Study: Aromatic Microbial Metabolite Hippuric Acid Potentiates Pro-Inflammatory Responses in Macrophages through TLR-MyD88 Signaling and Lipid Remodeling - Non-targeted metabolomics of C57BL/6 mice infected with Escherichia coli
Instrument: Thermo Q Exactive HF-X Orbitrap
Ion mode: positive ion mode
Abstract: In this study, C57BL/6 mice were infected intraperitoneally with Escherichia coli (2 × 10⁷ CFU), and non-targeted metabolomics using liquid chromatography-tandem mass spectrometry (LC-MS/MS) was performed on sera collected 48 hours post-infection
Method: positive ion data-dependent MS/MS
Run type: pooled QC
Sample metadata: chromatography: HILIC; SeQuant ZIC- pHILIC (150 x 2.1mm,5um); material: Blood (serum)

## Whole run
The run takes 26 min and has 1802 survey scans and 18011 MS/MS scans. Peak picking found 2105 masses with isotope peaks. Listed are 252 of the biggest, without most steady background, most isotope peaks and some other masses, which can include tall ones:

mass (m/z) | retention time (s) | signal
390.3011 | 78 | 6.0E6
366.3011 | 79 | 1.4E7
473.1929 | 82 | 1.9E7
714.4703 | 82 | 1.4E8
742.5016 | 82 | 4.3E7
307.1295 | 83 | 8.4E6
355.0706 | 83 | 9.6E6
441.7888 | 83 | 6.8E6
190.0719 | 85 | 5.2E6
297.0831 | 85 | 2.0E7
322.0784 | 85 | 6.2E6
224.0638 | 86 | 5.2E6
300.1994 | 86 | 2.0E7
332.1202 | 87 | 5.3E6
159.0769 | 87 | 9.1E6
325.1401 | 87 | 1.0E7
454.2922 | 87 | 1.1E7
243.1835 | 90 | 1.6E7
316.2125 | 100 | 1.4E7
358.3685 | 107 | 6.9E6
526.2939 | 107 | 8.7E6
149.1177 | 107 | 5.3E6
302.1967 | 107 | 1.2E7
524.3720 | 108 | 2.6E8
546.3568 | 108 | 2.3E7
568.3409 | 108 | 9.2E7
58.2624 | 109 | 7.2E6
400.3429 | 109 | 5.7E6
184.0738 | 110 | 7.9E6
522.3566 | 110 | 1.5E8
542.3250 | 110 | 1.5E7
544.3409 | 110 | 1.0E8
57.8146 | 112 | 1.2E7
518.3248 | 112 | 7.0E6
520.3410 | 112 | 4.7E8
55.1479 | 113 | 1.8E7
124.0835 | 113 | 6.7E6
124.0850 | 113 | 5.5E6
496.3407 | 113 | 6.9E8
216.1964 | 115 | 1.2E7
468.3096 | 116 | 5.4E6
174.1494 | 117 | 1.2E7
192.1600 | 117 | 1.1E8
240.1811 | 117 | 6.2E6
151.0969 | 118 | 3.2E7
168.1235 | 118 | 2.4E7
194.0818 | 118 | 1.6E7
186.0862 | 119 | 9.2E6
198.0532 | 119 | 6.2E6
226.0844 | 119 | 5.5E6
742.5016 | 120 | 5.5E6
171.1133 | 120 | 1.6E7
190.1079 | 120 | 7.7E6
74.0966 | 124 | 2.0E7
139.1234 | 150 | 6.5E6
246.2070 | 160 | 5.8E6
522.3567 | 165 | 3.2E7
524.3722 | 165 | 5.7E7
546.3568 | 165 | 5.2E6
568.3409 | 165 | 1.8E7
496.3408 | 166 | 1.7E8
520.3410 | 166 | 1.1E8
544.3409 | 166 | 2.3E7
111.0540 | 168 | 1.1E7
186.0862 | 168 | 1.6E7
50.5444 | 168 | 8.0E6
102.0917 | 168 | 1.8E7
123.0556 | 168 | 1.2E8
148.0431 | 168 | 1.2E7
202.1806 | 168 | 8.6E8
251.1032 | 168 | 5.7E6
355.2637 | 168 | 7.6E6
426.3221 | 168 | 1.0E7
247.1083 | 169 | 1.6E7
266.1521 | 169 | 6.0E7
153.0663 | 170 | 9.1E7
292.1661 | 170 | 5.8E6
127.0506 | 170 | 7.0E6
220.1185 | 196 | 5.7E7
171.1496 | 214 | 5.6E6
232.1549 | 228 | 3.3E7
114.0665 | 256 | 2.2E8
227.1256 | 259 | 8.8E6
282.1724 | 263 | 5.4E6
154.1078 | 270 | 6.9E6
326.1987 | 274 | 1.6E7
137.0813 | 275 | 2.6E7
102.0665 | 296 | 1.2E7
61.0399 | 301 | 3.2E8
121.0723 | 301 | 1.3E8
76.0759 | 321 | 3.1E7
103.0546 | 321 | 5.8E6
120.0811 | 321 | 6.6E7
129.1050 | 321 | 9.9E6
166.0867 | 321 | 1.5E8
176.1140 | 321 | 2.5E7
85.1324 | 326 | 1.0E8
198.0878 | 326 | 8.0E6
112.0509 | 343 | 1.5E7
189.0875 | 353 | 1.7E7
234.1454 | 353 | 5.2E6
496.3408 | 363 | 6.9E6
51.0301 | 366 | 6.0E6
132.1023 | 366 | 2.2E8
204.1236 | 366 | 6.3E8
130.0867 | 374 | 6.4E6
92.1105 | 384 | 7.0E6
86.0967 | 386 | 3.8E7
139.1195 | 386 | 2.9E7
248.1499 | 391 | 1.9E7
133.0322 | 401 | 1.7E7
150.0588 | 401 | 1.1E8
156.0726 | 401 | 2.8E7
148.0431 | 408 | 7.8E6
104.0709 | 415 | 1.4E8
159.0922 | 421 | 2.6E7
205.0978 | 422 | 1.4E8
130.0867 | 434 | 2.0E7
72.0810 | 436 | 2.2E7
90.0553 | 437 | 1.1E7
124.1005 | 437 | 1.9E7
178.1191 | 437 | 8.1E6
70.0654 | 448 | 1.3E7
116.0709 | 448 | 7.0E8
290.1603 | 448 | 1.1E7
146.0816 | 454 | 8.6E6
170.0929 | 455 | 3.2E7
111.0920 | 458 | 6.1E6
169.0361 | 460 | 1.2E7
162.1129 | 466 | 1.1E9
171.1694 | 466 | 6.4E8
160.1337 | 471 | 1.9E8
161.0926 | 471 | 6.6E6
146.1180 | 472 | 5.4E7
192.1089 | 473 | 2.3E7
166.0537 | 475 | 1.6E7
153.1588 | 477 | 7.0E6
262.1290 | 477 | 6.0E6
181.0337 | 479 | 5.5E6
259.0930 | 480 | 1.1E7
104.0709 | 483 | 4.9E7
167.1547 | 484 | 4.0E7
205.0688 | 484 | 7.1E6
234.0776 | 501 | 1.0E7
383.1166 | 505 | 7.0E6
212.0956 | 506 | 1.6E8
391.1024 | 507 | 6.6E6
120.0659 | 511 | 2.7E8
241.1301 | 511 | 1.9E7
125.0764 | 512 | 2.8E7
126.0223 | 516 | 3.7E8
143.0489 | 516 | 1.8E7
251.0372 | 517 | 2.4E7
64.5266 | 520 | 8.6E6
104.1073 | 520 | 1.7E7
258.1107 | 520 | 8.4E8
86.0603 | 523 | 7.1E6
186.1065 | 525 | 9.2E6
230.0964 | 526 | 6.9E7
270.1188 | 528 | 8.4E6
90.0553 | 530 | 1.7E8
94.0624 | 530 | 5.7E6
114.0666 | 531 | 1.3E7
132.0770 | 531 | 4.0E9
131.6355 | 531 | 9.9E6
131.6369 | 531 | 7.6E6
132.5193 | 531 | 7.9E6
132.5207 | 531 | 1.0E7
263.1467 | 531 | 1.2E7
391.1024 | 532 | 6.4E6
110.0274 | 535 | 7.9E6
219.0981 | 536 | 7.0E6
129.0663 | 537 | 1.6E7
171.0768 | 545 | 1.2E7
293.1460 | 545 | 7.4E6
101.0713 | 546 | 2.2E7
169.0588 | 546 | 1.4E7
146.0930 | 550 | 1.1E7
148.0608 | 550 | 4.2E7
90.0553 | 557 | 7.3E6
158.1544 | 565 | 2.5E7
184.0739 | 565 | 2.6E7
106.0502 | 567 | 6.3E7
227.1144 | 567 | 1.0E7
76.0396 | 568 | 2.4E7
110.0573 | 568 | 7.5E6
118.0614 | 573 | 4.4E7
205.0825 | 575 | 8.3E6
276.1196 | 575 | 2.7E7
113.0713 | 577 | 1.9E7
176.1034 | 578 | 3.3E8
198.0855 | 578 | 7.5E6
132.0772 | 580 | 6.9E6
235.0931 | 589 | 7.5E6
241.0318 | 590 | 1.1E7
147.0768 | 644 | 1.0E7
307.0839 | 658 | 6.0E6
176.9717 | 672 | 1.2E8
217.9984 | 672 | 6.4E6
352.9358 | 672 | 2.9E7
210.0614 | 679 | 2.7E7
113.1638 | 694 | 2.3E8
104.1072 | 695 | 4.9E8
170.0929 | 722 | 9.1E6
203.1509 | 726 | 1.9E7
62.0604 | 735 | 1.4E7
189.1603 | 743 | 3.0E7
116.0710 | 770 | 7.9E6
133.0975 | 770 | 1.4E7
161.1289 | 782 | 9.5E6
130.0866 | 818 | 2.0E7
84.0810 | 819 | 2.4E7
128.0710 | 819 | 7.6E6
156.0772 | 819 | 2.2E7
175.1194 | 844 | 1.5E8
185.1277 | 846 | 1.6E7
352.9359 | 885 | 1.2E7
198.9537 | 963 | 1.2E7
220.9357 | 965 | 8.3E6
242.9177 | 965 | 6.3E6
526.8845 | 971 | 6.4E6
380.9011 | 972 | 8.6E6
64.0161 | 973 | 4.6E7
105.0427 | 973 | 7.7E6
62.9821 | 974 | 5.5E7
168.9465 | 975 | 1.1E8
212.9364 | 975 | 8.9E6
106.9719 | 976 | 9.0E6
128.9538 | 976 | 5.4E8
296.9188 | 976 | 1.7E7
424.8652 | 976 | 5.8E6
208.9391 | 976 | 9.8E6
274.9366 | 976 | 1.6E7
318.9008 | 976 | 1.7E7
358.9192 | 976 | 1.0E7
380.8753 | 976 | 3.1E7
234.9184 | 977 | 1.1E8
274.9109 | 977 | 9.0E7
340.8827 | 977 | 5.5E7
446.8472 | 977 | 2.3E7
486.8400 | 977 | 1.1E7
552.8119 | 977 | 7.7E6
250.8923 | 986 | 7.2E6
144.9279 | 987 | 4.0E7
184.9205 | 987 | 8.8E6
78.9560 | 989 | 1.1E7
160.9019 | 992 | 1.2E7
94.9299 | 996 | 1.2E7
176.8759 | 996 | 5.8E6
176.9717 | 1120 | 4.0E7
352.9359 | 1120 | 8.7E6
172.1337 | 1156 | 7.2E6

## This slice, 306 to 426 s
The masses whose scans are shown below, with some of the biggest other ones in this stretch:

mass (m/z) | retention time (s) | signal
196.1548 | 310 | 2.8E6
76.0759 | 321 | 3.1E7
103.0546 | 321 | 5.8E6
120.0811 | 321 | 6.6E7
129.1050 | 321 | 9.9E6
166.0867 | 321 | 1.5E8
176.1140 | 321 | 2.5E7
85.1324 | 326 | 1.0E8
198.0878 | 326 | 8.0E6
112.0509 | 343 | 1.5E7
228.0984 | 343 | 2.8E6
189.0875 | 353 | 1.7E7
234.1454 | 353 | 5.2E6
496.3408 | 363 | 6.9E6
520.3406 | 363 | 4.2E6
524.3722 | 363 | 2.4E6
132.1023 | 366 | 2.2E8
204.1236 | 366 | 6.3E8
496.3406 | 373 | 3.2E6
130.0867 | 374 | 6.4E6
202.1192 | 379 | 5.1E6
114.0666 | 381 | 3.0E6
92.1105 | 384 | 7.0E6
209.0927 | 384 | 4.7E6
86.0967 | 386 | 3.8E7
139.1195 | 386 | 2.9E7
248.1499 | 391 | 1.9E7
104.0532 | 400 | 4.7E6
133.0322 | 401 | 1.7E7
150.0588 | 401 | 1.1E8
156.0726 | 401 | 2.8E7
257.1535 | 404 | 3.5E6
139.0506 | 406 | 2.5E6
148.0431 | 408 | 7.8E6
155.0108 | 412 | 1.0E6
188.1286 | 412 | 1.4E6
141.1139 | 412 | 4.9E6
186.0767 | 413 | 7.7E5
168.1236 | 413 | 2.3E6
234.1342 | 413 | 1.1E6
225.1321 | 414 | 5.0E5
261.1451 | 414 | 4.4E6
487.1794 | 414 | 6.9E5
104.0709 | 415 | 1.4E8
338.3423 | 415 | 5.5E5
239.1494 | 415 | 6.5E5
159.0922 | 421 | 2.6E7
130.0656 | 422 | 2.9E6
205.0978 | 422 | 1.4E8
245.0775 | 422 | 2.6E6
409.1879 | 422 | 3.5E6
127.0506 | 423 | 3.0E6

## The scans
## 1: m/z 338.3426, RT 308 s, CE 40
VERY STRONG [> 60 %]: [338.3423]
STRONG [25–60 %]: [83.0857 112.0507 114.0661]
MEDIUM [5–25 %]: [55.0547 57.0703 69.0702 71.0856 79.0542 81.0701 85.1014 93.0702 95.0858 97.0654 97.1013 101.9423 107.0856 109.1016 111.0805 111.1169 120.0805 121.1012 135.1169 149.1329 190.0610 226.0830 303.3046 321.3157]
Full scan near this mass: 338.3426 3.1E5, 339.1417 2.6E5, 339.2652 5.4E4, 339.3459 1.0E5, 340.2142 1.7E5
Ion formula C22H44NO+; adduct and structure open. Estimated probability 1.00.
Assigned peaks: 55.0547 = C4H7+; 57.0703 = C4H9+; 69.0702 = C5H9+; 71.0856 = C5H11+; 79.0542 = C6H7+; 81.0701 = C6H9+; 83.0857 = C6H11+; 85.1014 = C6H13+; 93.0702 = C7H9+; 95.0858 = C7H11+; 97.0654 = C6H9O+; 97.1013 = C7H13+; 107.0856 = C8H11+; 109.1016 = C8H13+; 111.0805 = C7H11O+; 111.1169 = C8H15+; 121.1012 = C9H13+; 135.1169 = C10H15+; 149.1329 = C11H17+; 303.3046 = C22H39+ loss of H2O + NH3; 321.3157 = C22H41O+ loss of NH3; 338.3423 = C22H44NO+ (precursor)

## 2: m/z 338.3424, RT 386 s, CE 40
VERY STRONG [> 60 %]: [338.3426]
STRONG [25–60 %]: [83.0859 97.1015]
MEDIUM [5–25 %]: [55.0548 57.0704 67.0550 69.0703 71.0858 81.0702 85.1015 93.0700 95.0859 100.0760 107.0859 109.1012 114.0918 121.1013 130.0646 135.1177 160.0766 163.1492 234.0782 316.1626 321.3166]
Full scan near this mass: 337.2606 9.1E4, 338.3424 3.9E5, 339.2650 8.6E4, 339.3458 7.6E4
Tentative: FA 22:1 amide (C22H43NO, [M+H]+).
Assigned peaks: 55.0548 = C4H7+; 57.0704 = C4H9+; 67.0550 = C5H7+; 69.0703 = C5H9+; 71.0858 = C5H11+; 81.0702 = C6H9+; 83.0859 = C6H11+; 85.1015 = C6H13+; 93.0700 = C7H9+; 95.0859 = C7H11+; 97.1015 = C7H13+; 100.0760 = C5H10NO+; 107.0859 = C8H11+; 109.1012 = C8H13+; 114.0918 = C6H12NO+; 121.1013 = C9H13+; 135.1177 = C10H15+; 163.1492 = C12H19+; 338.3426 = C22H44NO+ (precursor)

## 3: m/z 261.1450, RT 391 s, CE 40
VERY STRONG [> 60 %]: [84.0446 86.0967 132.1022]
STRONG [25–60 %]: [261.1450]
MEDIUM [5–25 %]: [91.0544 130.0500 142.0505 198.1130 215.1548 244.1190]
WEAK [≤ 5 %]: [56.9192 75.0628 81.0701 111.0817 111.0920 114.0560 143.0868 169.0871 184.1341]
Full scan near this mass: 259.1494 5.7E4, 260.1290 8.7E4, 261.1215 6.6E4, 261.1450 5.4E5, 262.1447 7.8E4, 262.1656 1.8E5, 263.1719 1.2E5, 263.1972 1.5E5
[M+H]+, C11H20N2O5, CC(C)CC(NC(=O)CCC(N)C(=O)O)C(=O)O, gamma-Glutamylleucine [level 2] Stereochemistry is not determined.
Assigned peaks: 84.0446 = C4H6NO+; 86.0967 = C5H12N+; 130.0500 = C5H8NO3+; 132.1022 = C6H14NO2+; 142.0505 = C6H8NO3+; 169.0871 = C9H13O3+ loss of C2H8N2O2; 198.1130 = C10H16NO3+ loss of CH5NO2; 244.1190 = C11H18NO5+ loss of NH3; 261.1450 = C11H21N2O5+ (precursor)

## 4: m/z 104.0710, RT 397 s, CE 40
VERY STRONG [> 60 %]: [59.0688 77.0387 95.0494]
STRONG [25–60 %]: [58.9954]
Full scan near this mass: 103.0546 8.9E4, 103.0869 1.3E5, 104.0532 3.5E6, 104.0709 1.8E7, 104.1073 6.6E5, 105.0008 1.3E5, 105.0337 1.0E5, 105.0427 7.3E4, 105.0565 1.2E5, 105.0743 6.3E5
Ion formula probably C4H10NO2+. Much of the strong signal is not assigned to this ion.

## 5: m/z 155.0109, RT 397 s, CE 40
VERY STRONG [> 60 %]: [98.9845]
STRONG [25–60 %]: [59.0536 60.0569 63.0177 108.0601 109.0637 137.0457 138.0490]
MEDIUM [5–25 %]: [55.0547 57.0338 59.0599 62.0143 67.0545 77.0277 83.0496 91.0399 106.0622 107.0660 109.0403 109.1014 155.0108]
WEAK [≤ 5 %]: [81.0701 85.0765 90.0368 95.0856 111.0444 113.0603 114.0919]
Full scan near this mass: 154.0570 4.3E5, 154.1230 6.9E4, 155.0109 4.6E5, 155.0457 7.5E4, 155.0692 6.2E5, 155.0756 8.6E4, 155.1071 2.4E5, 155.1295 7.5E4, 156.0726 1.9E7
Ion formula probably C3H8O5P+. This spectrum alone may not be enough to confirm it. Much of the strong signal is not assigned to this ion. The spectrum may be mixed.

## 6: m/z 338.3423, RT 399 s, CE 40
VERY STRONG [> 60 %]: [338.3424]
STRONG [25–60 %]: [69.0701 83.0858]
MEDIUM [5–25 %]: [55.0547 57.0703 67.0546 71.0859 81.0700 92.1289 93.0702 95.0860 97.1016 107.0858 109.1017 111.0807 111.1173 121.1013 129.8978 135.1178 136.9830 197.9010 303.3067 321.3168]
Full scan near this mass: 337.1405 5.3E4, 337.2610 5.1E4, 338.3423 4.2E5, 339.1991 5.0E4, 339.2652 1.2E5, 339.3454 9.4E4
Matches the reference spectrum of FA 22:1 amide: C22H43NO, ion [M+H]+.
Assigned peaks: 55.0547 = C4H7+; 57.0703 = C4H9+; 67.0546 = C5H7+; 69.0701 = C5H9+; 71.0859 = C5H11+; 81.0700 = C6H9+; 83.0858 = C6H11+; 93.0702 = C7H9+; 95.0860 = C7H11+; 97.1016 = C7H13+; 107.0858 = C8H11+; 109.1017 = C8H13+; 111.0807 = C7H11O+; 111.1173 = C8H15+; 121.1013 = C9H13+; 135.1178 = C10H15+; 321.3168 = C22H41O+ loss of NH3; 338.3424 = C22H44NO+ (precursor)

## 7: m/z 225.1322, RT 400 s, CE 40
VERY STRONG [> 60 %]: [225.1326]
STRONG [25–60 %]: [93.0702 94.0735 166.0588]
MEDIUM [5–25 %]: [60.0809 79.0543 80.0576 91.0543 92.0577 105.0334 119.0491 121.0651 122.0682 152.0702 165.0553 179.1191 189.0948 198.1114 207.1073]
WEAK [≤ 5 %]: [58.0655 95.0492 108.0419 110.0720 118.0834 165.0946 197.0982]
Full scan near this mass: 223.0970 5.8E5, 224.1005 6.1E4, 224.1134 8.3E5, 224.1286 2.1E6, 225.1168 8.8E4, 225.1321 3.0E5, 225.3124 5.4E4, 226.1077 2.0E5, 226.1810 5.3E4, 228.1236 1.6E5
Ion formula C12H18NO3+; adduct and structure open. What was isolated is the M+1 isotope of that ion.

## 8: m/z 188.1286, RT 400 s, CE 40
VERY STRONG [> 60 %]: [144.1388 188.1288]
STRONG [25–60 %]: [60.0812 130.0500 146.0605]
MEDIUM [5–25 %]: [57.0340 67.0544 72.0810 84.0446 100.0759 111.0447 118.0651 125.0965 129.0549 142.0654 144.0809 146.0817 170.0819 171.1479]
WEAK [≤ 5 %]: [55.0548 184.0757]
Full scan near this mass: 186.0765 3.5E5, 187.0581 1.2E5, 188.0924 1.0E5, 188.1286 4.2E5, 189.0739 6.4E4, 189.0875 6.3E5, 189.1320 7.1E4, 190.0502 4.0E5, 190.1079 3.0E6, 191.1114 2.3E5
Ion formula C9H18NO3+; adduct and structure open. Estimated probability 0.99.
Assigned peaks: 55.0548 = C4H7+; 57.0340 = C3H5O+; 60.0812 = C3H10N+; 67.0544 = C5H7+; 72.0810 = C4H10N+; 84.0446 = C4H6NO+; 100.0759 = C5H10NO+ loss of C4H8O2; 111.0447 = C6H7O2+; 118.0651 = C8H8N+; 125.0965 = C8H13O+ loss of CH5NO2; 129.0549 = C6H9O3+ loss of C3H9N; 130.0500 = C5H8NO3+ loss of C4H10; 144.1388 = C8H18NO+ loss of CO2; 146.0817 = C6H12NO3+ loss of C3H6; 188.1288 = C9H18NO3+ (precursor)

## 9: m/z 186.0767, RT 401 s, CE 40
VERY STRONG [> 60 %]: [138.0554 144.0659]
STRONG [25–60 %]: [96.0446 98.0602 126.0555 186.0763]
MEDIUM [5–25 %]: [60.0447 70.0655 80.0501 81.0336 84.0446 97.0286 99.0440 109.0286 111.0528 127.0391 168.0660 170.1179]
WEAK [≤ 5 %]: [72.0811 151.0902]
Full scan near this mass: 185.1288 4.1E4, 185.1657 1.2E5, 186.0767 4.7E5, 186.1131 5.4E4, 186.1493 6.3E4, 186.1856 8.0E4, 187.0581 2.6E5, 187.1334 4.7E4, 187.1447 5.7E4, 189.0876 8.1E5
Ion formula C8H12NO4+; adduct and structure open. Estimated probability 1.00.
Assigned peaks: 60.0447 = C2H6NO+; 70.0655 = C4H8N+; 72.0811 = C4H10N+; 80.0501 = C5H6N+; 81.0336 = C5H5O+; 84.0446 = C4H6NO+; 96.0446 = C5H6NO+ loss of C3H6O3; 97.0286 = C5H5O2+ loss of C3H7NO2; 98.0602 = C5H8NO+ loss of C3H4O3; 99.0440 = C5H7O2+ loss of C3H5NO2; 109.0286 = C6H5O2+ loss of C2H7NO2; 126.0555 = C6H8NO2+ loss of C2H4O2; 127.0391 = C6H7O3+ loss of C2H5NO; 138.0554 = C7H8NO2+ loss of CH4O2; 144.0659 = C6H10NO3+ loss of C2H2O; 168.0660 = C8H10NO3+ loss of H2O; 186.0763 = C8H12NO4+ (precursor)

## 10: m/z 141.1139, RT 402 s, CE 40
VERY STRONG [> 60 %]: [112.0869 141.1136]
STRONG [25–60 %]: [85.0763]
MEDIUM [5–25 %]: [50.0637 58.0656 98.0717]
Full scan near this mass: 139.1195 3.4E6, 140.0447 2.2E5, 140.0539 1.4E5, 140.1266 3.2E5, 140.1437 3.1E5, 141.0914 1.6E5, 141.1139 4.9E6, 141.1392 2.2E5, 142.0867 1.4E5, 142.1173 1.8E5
[M+H]+ of C6H12N4; probably Methenamine, C1N2CN3CN1CN(C2)C3 or a near isomer. Estimated probability 0.89. Class: Diazinanes.
Possible structures for C6H12N4 [M+H]+ (probability): Methenamine, C1N2CN3CN1CN(C2)C3 0.45; not listed 0.55
Assigned peaks: 58.0656 = C3H8N+ loss of C3H5N3; 85.0763 = C4H9N2+ loss of C2H4N2; 98.0717 = C4H8N3+ loss of C2H5N; 112.0869 = C5H10N3+ loss of CH3N; 141.1136 = C6H13N4+ (precursor)

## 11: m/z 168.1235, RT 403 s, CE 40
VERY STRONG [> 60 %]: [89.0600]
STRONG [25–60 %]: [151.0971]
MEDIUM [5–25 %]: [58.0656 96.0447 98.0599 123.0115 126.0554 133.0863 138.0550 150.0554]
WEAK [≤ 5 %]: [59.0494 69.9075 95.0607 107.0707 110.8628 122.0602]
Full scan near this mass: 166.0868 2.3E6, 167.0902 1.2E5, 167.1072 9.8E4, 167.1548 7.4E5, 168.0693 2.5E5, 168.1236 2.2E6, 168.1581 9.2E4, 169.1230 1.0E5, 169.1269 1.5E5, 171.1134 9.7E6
Tentatively Triethylene glycol, OCCOCCOCCO or a related isomer (C6H14O4, [M+NH4]+). Estimated probability 0.52.
Possible structures for C6H14O4 [M+NH4]+ (probability): Triethylene glycol, OCCOCCOCCO 0.48; not listed 0.52
Assigned peaks: 59.0494 = C3H7O+; 89.0600 = C4H9O2+; 133.0863 = C6H13O3+ loss of H2O + NH3; 151.0971 = C6H15O4+ loss of NH3

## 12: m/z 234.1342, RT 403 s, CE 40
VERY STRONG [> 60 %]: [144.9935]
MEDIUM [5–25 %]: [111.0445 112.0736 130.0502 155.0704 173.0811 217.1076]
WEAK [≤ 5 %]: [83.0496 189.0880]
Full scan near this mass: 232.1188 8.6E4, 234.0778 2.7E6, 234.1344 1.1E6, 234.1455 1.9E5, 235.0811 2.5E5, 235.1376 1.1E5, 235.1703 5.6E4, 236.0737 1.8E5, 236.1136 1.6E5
Ion formula C10H20NO5+; adduct and structure open. The spectrum may be mixed.

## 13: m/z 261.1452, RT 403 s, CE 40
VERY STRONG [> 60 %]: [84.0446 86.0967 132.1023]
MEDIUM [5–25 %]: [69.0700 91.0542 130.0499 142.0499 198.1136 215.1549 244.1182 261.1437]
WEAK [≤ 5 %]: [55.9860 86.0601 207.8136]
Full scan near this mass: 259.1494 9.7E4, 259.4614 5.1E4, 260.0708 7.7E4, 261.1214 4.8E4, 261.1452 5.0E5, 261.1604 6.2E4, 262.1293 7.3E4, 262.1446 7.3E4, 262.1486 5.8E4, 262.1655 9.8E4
Neutral formula C11H20N2O5 ([M+H]+); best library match gamma-Glutamylleucine, SMILES CC(C)CC(NC(=O)CCC(N)C(=O)O)C(=O)O. Stereochemistry is not determined.
Assigned peaks: 84.0446 = C4H6NO+; 86.0601 = C4H8NO+; 86.0967 = C5H12N+; 130.0499 = C5H8NO3+; 132.1023 = C6H14NO2+; 142.0499 = C6H8NO3+; 198.1136 = C10H16NO3+ loss of CH5NO2; 244.1182 = C11H18NO5+ loss of NH3; 261.1437 = C11H21N2O5+ (precursor)

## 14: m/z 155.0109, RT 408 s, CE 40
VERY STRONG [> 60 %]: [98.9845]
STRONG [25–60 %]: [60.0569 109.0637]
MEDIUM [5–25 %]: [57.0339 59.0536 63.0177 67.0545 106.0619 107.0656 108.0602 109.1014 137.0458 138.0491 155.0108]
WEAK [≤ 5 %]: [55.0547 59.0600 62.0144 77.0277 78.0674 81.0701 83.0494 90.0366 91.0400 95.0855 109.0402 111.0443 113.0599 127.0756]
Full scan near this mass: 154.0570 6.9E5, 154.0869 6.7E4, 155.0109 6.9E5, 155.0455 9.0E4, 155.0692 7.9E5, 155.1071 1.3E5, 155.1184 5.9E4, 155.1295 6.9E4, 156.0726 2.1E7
Ion formula probably C3H8O5P+. A better scan would help confirm this. The spectrum may be mixed.

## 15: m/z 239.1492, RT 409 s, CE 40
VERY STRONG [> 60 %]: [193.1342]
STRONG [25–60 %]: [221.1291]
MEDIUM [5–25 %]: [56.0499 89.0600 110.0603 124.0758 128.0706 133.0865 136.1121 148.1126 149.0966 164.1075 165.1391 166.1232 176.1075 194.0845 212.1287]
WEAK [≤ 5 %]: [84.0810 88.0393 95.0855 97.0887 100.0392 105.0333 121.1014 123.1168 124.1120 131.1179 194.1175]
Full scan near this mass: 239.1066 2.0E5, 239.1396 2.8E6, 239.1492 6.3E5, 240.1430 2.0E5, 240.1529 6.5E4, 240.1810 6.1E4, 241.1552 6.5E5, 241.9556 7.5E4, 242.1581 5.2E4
Low-mass fragments fit 166.1232 C10H16NO+, 165.1391 C10H17N2+, 164.1075 C10H14NO+, 136.1121 C9H14N+, 133.0865 C6H13O3+, 128.0706 C6H10NO2+, 124.0758 C7H10NO+, 110.0603 C6H8NO+, 89.0600 C4H9O2+, 56.0499 C3H6N+. Often a marker: 89.0600 (polyethylene glycol unit); isomers are possible. The spectrum may be mixed.

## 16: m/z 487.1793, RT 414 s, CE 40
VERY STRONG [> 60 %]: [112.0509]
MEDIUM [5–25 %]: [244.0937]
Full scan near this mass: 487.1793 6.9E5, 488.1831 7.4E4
Ion formula probably C18H27N6O10+. Estimated probability 0.52.
Assigned peaks: 112.0509 = C4H6N3O+; 244.0937 = C9H14N3O5+

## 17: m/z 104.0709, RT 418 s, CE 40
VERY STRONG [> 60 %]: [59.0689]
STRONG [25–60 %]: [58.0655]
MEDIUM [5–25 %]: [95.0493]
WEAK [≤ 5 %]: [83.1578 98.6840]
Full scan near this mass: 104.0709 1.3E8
Likely formula C4H9NO2 ([M+H]+, ion C4H10NO2+). Much of the strong signal is not assigned to this ion.

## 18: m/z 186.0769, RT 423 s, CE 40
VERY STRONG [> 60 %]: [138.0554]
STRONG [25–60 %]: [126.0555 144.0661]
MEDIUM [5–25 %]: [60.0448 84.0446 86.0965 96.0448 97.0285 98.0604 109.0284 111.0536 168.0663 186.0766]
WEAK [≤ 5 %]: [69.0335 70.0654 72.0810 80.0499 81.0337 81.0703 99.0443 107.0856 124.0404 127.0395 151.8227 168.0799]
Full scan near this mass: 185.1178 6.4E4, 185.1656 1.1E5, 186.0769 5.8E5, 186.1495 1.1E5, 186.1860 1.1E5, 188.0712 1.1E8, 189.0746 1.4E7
Ion formula C8H12NO4+; adduct and structure open. Estimated probability 1.00.
Assigned peaks: 60.0448 = C2H6NO+; 72.0810 = C4H10N+; 84.0446 = C4H6NO+; 86.0965 = C5H12N+ loss of C3O4; 96.0448 = C5H6NO+ loss of C3H6O3; 97.0285 = C5H5O2+ loss of C3H7NO2; 98.0604 = C5H8NO+ loss of C3H4O3; 109.0284 = C6H5O2+ loss of C2H7NO2; 126.0555 = C6H8NO2+ loss of C2H4O2; 138.0554 = C7H8NO2+ loss of CH4O2; 144.0661 = C6H10NO3+ loss of C2H2O; 168.0663 = C8H10NO3+ loss of H2O; 186.0766 = C8H12NO4+ (precursor)

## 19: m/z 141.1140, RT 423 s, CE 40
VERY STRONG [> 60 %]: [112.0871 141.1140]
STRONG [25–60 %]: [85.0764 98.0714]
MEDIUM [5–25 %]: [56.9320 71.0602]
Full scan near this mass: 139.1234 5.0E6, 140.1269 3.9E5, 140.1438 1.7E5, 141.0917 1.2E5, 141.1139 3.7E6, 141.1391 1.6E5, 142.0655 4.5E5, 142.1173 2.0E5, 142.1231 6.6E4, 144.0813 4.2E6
[M+H]+ of C6H12N4; probably Methenamine, C1N2CN3CN1CN(C2)C3 or a near isomer. Estimated probability 0.89.
Possible structures for C6H12N4 [M+H]+ (probability): Methenamine, C1N2CN3CN1CN(C2)C3 0.45; not listed 0.55
Assigned peaks: 71.0602 = C3H7N2+ loss of C3H6N2; 85.0764 = C4H9N2+ loss of C2H4N2; 98.0714 = C4H8N3+ loss of C2H5N; 112.0871 = C5H10N3+ loss of CH3N; 141.1140 = C6H13N4+ (precursor)

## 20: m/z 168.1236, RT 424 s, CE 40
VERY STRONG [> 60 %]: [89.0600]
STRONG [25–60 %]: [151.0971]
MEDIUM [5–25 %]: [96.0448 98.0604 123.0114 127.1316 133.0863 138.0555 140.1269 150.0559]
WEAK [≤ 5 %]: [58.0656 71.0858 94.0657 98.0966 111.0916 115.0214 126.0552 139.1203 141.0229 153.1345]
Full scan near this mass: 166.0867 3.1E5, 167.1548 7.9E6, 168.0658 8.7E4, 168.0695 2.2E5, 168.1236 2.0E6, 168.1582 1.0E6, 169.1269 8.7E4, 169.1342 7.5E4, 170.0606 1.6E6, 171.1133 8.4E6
Ion formula C6H18NO4+; adduct and structure open. This ion alone may not settle the call. Estimated probability 0.97.
Assigned peaks: 89.0600 = C4H9O2+; 133.0863 = C6H13O3+ loss of H2O + NH3; 151.0971 = C6H15O4+ loss of NH3

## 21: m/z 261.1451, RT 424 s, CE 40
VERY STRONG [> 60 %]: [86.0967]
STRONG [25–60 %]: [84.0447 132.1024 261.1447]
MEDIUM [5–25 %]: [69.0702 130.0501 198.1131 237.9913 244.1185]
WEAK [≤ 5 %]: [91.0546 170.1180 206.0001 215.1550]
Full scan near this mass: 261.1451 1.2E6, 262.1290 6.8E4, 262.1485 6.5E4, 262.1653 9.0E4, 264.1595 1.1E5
Putatively gamma-Glutamylleucine (C11H20N2O5, [M+H]+): CC(C)CC(NC(=O)CCC(N)C(=O)O)C(=O)O A positional isomer or stereoisomer could give the same spectrum.
Assigned peaks: 84.0447 = C4H6NO+; 86.0967 = C5H12N+; 130.0501 = C5H8NO3+; 132.1024 = C6H14NO2+; 170.1180 = C9H16NO2+ loss of C2H5NO3; 198.1131 = C10H16NO3+ loss of CH5NO2; 244.1185 = C11H18NO5+ loss of NH3; 261.1447 = C11H21N2O5+ (precursor)

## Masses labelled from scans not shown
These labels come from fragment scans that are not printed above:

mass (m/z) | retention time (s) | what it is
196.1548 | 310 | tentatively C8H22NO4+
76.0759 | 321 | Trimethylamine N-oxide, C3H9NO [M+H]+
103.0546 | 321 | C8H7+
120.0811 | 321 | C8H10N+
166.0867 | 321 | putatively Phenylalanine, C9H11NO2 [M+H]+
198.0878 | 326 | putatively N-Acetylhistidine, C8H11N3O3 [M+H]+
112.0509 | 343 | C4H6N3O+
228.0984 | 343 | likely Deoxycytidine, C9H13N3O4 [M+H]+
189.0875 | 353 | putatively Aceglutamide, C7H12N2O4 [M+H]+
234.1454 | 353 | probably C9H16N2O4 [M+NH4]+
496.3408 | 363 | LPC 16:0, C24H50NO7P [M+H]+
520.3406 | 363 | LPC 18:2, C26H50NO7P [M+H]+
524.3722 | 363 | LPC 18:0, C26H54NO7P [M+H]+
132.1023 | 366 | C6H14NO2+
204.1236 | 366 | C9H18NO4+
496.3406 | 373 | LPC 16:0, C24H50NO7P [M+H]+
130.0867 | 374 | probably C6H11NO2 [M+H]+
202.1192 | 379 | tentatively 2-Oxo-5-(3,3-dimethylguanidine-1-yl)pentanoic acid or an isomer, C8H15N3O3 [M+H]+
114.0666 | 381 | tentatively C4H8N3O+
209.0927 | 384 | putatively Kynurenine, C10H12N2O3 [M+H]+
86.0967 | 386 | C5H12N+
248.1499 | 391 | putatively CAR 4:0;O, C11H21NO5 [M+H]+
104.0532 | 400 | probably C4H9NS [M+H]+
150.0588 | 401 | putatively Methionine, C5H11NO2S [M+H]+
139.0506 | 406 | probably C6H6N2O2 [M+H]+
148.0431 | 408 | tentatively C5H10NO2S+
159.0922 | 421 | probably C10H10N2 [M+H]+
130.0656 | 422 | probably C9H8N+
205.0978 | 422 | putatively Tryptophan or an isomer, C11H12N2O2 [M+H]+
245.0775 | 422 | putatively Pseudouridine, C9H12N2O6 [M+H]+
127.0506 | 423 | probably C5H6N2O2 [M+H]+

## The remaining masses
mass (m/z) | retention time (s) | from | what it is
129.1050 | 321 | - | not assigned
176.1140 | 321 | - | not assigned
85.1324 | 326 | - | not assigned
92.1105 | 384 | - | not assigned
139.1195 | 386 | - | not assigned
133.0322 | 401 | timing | probably [M+H-NH3]+ of the molecule that gives 150.0588 (putatively Methionine)
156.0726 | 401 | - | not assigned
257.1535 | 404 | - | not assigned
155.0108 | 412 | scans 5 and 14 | tentatively C3H8O5P+ (the spectrum may be mixed)
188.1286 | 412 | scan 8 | C9H18NO3+
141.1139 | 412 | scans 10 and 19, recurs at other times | likely Methenamine or an isomer, C6H12N4 [M+H]+, usually a lab contaminant (perhaps background, or a peak's tail)
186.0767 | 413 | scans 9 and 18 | C8H12NO4+
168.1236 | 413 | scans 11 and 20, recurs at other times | tentatively Triethylene glycol or an isomer, C6H14O4 [M+NH4]+, usually a lab contaminant (perhaps background, or a peak's tail)
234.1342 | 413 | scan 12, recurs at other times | probably C10H20NO5+ (the spectrum may be mixed) (perhaps background, or a peak's tail)
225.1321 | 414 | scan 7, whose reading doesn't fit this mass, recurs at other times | not assigned (perhaps background, or a peak's tail)
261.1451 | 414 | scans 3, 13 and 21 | putatively gamma-Glutamylleucine or an isomer, C11H20N2O5 [M+H]+
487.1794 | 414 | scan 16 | tentatively C18H27N6O10+
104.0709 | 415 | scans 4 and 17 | probably C4H9NO2 [M+H]+ (the spectrum may be mixed)
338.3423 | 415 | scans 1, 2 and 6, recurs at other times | putatively FA 22:1 amide, C22H43NO [M+H]+, usually a lab contaminant (perhaps background, or a peak's tail)
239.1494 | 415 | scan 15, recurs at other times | not assigned (perhaps background, or a peak's tail)
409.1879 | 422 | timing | probably [2M+H]+ of the molecule that gives 205.0978 (putatively Tryptophan or an isomer)

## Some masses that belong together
- At 401 s, 2 masses probably come from one molecule, putatively Methionine (C5H11NO2S): 150.0588 [M+H]+ and 133.0322 [M+H-NH3]+.
- At 422 s, 2 masses probably come from one molecule, putatively Tryptophan or an isomer (C11H12N2O2): 205.0978 [M+H]+ and 409.1879 [2M+H]+.